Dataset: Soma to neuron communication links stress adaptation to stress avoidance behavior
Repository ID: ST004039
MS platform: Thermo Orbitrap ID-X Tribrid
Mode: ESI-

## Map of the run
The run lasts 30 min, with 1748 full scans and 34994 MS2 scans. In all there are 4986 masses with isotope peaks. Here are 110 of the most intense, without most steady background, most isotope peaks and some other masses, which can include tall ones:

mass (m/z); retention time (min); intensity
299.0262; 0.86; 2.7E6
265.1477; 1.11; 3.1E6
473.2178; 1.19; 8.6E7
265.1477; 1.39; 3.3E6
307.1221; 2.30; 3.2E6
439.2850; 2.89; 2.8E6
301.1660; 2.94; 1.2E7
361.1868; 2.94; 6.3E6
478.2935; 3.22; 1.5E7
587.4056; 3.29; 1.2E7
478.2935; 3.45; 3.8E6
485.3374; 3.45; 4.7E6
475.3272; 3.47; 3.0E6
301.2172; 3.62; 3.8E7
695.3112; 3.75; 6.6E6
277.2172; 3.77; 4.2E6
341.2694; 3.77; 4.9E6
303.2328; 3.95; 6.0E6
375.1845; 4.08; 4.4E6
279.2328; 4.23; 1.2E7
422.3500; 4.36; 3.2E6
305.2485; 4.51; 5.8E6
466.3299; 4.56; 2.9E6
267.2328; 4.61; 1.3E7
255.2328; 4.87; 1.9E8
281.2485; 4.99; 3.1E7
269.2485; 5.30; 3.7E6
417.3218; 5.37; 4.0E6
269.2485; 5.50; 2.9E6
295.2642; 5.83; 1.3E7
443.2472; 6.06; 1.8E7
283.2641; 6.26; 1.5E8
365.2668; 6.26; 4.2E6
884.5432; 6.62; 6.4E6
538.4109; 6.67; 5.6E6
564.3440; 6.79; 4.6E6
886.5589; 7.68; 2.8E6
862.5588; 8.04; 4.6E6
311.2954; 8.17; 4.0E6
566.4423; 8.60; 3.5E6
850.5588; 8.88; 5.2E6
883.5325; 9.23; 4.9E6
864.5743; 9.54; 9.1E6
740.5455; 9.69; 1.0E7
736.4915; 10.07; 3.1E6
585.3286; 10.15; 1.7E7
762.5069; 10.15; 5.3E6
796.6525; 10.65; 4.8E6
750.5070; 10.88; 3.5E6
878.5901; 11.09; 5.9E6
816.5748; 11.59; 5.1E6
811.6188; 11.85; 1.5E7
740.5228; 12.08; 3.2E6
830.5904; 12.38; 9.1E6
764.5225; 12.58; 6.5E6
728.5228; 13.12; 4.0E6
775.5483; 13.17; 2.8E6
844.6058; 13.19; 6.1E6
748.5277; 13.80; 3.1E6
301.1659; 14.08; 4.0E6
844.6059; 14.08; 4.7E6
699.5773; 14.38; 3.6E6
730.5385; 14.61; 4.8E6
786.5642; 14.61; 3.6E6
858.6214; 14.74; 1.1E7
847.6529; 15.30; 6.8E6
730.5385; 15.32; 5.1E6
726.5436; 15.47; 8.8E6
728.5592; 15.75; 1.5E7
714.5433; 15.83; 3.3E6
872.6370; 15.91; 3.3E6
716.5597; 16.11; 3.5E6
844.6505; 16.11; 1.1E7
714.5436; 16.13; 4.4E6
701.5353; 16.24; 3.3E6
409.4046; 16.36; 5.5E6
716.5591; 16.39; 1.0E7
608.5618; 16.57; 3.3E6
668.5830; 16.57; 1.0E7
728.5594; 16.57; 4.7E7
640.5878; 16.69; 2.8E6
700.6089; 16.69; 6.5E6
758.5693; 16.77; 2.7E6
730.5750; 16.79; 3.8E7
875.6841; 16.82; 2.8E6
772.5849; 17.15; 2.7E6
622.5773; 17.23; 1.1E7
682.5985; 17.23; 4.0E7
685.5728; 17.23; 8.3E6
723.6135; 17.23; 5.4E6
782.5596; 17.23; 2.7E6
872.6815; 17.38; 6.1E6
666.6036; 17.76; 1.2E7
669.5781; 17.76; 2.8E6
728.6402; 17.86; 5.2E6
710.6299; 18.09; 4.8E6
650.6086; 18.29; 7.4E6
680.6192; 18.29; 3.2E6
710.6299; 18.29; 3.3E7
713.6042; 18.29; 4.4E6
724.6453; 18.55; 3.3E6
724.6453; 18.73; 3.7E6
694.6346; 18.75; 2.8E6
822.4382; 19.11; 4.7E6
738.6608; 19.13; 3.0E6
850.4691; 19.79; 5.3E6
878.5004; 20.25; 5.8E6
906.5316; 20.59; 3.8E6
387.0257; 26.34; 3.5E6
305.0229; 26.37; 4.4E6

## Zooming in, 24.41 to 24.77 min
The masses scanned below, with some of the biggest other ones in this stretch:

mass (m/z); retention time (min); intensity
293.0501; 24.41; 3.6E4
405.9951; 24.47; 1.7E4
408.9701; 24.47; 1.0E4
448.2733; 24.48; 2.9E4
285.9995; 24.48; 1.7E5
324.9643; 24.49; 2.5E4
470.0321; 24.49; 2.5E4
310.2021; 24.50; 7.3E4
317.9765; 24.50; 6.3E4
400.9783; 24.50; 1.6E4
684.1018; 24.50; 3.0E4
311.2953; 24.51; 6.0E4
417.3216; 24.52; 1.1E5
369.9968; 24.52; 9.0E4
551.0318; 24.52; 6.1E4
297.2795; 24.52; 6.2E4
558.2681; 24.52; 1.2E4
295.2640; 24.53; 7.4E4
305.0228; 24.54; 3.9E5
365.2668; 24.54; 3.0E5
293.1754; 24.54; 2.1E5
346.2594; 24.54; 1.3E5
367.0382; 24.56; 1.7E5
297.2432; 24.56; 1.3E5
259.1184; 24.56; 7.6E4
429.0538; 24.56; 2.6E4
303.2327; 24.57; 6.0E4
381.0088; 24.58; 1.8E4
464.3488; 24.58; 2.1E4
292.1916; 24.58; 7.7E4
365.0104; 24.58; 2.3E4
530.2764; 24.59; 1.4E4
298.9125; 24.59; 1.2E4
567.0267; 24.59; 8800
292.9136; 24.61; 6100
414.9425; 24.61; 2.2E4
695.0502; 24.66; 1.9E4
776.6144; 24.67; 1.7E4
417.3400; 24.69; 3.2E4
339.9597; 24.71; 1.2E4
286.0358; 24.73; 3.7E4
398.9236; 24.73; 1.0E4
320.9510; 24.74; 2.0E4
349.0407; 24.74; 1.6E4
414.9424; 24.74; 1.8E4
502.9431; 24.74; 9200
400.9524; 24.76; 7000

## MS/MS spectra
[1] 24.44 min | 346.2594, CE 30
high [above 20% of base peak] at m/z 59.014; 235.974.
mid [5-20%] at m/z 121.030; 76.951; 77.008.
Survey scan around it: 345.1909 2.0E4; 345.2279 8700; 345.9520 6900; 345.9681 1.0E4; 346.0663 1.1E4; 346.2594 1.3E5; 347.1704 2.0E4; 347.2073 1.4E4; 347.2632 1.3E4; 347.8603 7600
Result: The ion is C18H36NO5-.
Peak assignments: m/z 59.014 C2H3O2-; m/z 121.030 C7H5O2-
Possible structures for C16H33NO3 [M+CH3COO]- (probability): 28% Lauryl diethanolamide, CCCCCCCCCCCC(=O)N(CCO)CCO; 4% N-[2-(2-hydroxyethoxy)ethyl]dodecanamide, CCCCCCCCCCCC(=O)NCCOCCO; 68% other

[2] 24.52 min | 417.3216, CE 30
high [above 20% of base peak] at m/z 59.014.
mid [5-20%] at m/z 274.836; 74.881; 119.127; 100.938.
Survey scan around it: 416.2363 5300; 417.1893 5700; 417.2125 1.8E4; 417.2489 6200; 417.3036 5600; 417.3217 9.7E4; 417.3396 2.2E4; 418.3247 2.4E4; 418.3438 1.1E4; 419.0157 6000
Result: The ion is C23H45O6-.
Peak assignments: m/z 59.014 C2H3O2-

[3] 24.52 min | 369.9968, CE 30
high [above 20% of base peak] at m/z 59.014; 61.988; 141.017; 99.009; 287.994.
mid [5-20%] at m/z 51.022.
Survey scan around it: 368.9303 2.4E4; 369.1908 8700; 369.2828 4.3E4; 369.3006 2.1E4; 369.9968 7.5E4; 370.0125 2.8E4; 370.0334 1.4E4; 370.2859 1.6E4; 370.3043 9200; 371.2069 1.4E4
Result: Probably not a sample metabolite as such: magnesium adduct ion, MgC16H9NO6Cl-. The spectrum may be mixed.

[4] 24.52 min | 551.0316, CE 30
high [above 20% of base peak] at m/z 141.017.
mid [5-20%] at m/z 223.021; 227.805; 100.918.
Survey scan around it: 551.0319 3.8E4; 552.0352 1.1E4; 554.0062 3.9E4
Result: Probably not a sample metabolite as such: salt cluster ion, C14H21O14Na6-. A better scan would help confirm this.

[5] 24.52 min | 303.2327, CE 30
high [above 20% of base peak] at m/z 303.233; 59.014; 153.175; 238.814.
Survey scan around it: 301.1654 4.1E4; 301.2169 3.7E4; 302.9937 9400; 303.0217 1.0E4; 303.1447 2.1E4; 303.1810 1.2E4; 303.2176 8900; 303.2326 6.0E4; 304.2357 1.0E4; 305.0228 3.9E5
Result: The ion is C20H31O2-. A better scan would help confirm this. The spectrum may be mixed.

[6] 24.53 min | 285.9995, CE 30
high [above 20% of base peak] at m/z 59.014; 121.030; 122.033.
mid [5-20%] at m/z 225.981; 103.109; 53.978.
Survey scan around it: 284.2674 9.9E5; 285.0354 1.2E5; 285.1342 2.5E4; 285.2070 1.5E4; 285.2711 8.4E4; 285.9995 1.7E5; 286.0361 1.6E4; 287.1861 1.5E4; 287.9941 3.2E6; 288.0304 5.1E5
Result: Tentative formulas, best first: C6H10ClN3O6P-, score 0.09.

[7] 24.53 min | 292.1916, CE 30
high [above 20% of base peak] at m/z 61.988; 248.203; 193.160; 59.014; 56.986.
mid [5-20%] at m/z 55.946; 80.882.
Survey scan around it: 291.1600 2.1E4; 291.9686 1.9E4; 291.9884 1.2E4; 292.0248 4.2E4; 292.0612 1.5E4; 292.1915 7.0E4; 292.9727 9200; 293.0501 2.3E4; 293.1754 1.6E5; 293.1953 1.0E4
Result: Best ion formula, uncertain: C17H26NO3-. This ion alone may not settle the call. The spectrum may be mixed.
Peak assignments: m/z 59.014 C2H3O2-; m/z 193.160 C13H21O- (loss of C4H5NO2); m/z 248.203 C16H26NO- (loss of CO2)

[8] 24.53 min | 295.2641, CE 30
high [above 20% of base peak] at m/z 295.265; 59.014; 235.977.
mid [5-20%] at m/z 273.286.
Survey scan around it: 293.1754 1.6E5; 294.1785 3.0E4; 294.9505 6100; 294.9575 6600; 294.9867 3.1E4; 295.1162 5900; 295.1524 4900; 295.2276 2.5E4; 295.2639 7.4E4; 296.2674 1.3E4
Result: Best ion formula, uncertain: C19H35O2-. A better scan would help confirm this. The spectrum may be mixed.

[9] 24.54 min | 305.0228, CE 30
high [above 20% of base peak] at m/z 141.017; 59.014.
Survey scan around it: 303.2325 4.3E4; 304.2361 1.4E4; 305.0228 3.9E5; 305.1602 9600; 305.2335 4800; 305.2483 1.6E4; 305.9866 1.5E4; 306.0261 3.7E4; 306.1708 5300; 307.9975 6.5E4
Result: Probably not a sample metabolite as such: salt cluster ion, C8H12O8Na3-.

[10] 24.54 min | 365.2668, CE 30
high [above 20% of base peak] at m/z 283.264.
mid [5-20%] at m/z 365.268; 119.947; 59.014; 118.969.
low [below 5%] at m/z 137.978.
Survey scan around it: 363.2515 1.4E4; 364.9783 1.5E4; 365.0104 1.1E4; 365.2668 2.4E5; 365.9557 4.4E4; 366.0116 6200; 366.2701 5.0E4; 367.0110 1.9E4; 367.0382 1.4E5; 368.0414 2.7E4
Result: Best ion formula, uncertain: C20H38NaO4-. This ion alone may not settle the call.
Peak assignments: m/z 59.014 C2H3O2-; m/z 283.264 C18H35O2- (loss of C2H3NaO2); m/z 365.268 C20H38NaO4- (precursor)

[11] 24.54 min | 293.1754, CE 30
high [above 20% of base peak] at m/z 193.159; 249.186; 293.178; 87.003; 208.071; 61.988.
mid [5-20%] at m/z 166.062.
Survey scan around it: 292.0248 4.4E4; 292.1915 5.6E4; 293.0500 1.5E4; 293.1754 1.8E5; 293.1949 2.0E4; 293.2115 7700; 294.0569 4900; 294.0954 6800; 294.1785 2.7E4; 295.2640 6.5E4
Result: Neutral losses: CO2 to 249.186. Tentative formulas, best first: C17H25O4-, score 0.74. Assuming C17H25O4-: peaks explained: 249.186 C16H25O2-, 193.159 C13H21O-.

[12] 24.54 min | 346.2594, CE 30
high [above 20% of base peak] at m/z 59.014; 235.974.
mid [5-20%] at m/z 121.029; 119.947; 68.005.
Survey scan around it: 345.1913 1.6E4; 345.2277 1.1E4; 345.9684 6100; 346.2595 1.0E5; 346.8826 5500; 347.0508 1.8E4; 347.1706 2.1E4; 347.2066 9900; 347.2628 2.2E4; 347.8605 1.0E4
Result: The ion is C18H36NO5-.
Peak assignments: m/z 59.014 C2H3O2-; m/z 121.029 C7H5O2-
Possible structures for C16H33NO3 [M+CH3COO]- (probability): 28% Lauryl diethanolamide, CCCCCCCCCCCC(=O)N(CCO)CCO; 4% N-[2-(2-hydroxyethoxy)ethyl]dodecanamide, CCCCCCCCCCCC(=O)NCCOCCO; 68% other

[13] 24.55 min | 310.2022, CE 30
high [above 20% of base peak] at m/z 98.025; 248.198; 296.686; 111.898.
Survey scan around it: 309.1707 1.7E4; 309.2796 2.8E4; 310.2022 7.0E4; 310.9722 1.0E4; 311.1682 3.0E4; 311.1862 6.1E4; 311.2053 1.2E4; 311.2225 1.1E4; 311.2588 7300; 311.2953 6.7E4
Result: Best ion formula, uncertain: C17H28NO4-.
Peak assignments: m/z 98.025 C4H4NO2-

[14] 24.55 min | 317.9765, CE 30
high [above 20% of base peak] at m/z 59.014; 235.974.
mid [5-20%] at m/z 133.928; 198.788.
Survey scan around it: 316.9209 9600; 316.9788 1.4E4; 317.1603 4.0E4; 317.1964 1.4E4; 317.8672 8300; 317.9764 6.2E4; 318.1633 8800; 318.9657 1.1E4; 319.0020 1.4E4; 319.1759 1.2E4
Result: Likely inorganic or metal-containing ion.

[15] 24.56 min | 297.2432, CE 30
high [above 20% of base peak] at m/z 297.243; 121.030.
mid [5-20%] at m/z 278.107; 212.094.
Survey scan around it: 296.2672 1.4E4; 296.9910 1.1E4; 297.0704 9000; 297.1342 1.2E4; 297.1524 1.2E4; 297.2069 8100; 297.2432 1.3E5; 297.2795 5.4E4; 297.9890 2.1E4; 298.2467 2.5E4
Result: Best ion formula, uncertain: C18H33O3-. The spectrum may be mixed.

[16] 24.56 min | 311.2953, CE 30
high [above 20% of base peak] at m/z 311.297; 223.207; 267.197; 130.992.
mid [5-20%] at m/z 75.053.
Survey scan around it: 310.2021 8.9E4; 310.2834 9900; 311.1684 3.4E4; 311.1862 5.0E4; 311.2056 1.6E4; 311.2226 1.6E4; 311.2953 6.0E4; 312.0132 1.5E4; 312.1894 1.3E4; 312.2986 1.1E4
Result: C20H39O2-; most likely C20H40O2 as [M-H]-. No structure assigned. The spectrum may be mixed.

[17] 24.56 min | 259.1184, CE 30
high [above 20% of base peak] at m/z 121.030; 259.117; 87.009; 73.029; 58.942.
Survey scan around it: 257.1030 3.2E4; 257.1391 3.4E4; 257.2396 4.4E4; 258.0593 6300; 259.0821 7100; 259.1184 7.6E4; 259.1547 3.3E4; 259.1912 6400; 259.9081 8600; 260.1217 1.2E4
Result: The ion is C12H19O6-.
Peak assignments: m/z 73.029 C3H5O2-; m/z 87.009 C3H3O3-; m/z 121.030 C7H5O2-; m/z 259.117 C12H19O6- (precursor)

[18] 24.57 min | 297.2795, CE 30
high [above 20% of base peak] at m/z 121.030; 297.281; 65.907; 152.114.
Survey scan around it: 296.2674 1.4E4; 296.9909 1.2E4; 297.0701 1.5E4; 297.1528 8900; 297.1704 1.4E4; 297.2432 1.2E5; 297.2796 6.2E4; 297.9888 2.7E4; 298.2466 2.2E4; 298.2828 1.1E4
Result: The ion is C19H37O2-. The spectrum may be mixed.

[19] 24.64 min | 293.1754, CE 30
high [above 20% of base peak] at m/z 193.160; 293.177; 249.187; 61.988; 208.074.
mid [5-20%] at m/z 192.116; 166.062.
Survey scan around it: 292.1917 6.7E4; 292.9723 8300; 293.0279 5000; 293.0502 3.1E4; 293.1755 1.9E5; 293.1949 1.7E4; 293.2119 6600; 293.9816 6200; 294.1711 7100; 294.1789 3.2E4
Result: The ion is C17H25O4-.
Peak assignments: m/z 192.116 C12H16O2-•; m/z 193.160 C13H21O-; m/z 208.074 C11H12O4-•; m/z 293.177 C17H25O4- (precursor)

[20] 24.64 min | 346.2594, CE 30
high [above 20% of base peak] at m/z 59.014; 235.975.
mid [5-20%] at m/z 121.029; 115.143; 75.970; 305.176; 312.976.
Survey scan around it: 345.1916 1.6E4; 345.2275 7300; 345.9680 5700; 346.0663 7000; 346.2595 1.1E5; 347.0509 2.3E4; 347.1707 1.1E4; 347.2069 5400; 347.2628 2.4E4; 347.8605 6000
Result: The ion is C18H36NO5-.
Peak assignments: m/z 59.014 C2H3O2-; m/z 121.029 C7H5O2-
Possible structures for C16H33NO3 [M+CH3COO]- (probability): 28% Lauryl diethanolamide, CCCCCCCCCCCC(=O)N(CCO)CCO; 4% N-[2-(2-hydroxyethoxy)ethyl]dodecanamide, CCCCCCCCCCCC(=O)NCCOCCO; 68% other

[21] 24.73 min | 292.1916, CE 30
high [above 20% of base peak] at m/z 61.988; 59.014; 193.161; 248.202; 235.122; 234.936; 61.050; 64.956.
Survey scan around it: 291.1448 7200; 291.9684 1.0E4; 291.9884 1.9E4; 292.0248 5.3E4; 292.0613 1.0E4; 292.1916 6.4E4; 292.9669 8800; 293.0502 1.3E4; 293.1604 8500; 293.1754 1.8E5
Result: Best ion formula, uncertain: C17H26NO3-. This ion alone may not settle the call. The spectrum may be mixed.
Peak assignments: m/z 59.014 C2H3O2-; m/z 235.122 C13H17NO3-•; m/z 248.202 C16H26NO- (loss of CO2)

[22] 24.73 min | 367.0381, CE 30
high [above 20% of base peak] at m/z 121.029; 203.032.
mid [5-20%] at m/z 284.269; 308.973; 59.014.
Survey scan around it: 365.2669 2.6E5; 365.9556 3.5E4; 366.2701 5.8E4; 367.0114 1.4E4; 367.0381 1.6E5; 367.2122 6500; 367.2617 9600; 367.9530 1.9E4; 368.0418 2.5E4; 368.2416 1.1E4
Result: Tentative formulas, best first: C10H15N4O7S2-, score 0.08.

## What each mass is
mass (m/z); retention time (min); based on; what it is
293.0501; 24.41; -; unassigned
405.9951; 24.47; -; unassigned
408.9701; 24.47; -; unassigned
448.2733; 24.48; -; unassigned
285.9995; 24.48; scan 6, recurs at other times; unassigned (perhaps background, or a peak's tail)
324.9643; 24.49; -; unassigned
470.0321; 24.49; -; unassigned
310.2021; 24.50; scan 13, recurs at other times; tentatively C17H28NO4- (perhaps background, or a peak's tail)
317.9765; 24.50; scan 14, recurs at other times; probably an inorganic or metal-containing ion (perhaps background, or a peak's tail)
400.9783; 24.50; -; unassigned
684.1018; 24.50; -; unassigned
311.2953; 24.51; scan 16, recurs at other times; probably C20H40O2 [M-H]- (the spectrum may be mixed) (perhaps background, or a peak's tail)
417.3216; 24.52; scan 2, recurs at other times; C23H45O6- (perhaps background, or a peak's tail)
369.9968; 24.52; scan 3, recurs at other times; probably a magnesium adduct ion (perhaps background, or a peak's tail)
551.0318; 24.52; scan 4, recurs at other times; probably a salt cluster ion (perhaps background, or a peak's tail)
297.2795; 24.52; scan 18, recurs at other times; probably C19H37O2- (the spectrum may be mixed) (perhaps background, or a peak's tail)
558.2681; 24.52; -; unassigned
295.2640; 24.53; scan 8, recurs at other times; tentatively C19H35O2- (the spectrum may be mixed) (perhaps background, or a peak's tail)
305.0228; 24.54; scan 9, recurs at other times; probably a salt cluster ion (perhaps background, or a peak's tail)
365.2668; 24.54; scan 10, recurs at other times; tentatively C20H38NaO4- (perhaps background, or a peak's tail)
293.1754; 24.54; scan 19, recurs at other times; C17H25O4- (perhaps background, or a peak's tail)
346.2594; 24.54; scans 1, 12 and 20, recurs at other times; C18H36NO5- (perhaps background, or a peak's tail)
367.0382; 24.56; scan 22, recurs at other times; unassigned (perhaps background, or a peak's tail)
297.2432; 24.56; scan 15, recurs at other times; tentatively C18H33O3- (the spectrum may be mixed) (perhaps background, or a peak's tail)
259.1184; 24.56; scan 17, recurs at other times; C12H19O6- (perhaps background, or a peak's tail)
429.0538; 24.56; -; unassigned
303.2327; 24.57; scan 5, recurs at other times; probably C20H31O2- (the spectrum may be mixed) (perhaps background, or a peak's tail)
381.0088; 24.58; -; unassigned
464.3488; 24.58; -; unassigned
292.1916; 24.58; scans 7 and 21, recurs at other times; tentatively C17H26NO3- (the spectrum may be mixed) (perhaps background, or a peak's tail)
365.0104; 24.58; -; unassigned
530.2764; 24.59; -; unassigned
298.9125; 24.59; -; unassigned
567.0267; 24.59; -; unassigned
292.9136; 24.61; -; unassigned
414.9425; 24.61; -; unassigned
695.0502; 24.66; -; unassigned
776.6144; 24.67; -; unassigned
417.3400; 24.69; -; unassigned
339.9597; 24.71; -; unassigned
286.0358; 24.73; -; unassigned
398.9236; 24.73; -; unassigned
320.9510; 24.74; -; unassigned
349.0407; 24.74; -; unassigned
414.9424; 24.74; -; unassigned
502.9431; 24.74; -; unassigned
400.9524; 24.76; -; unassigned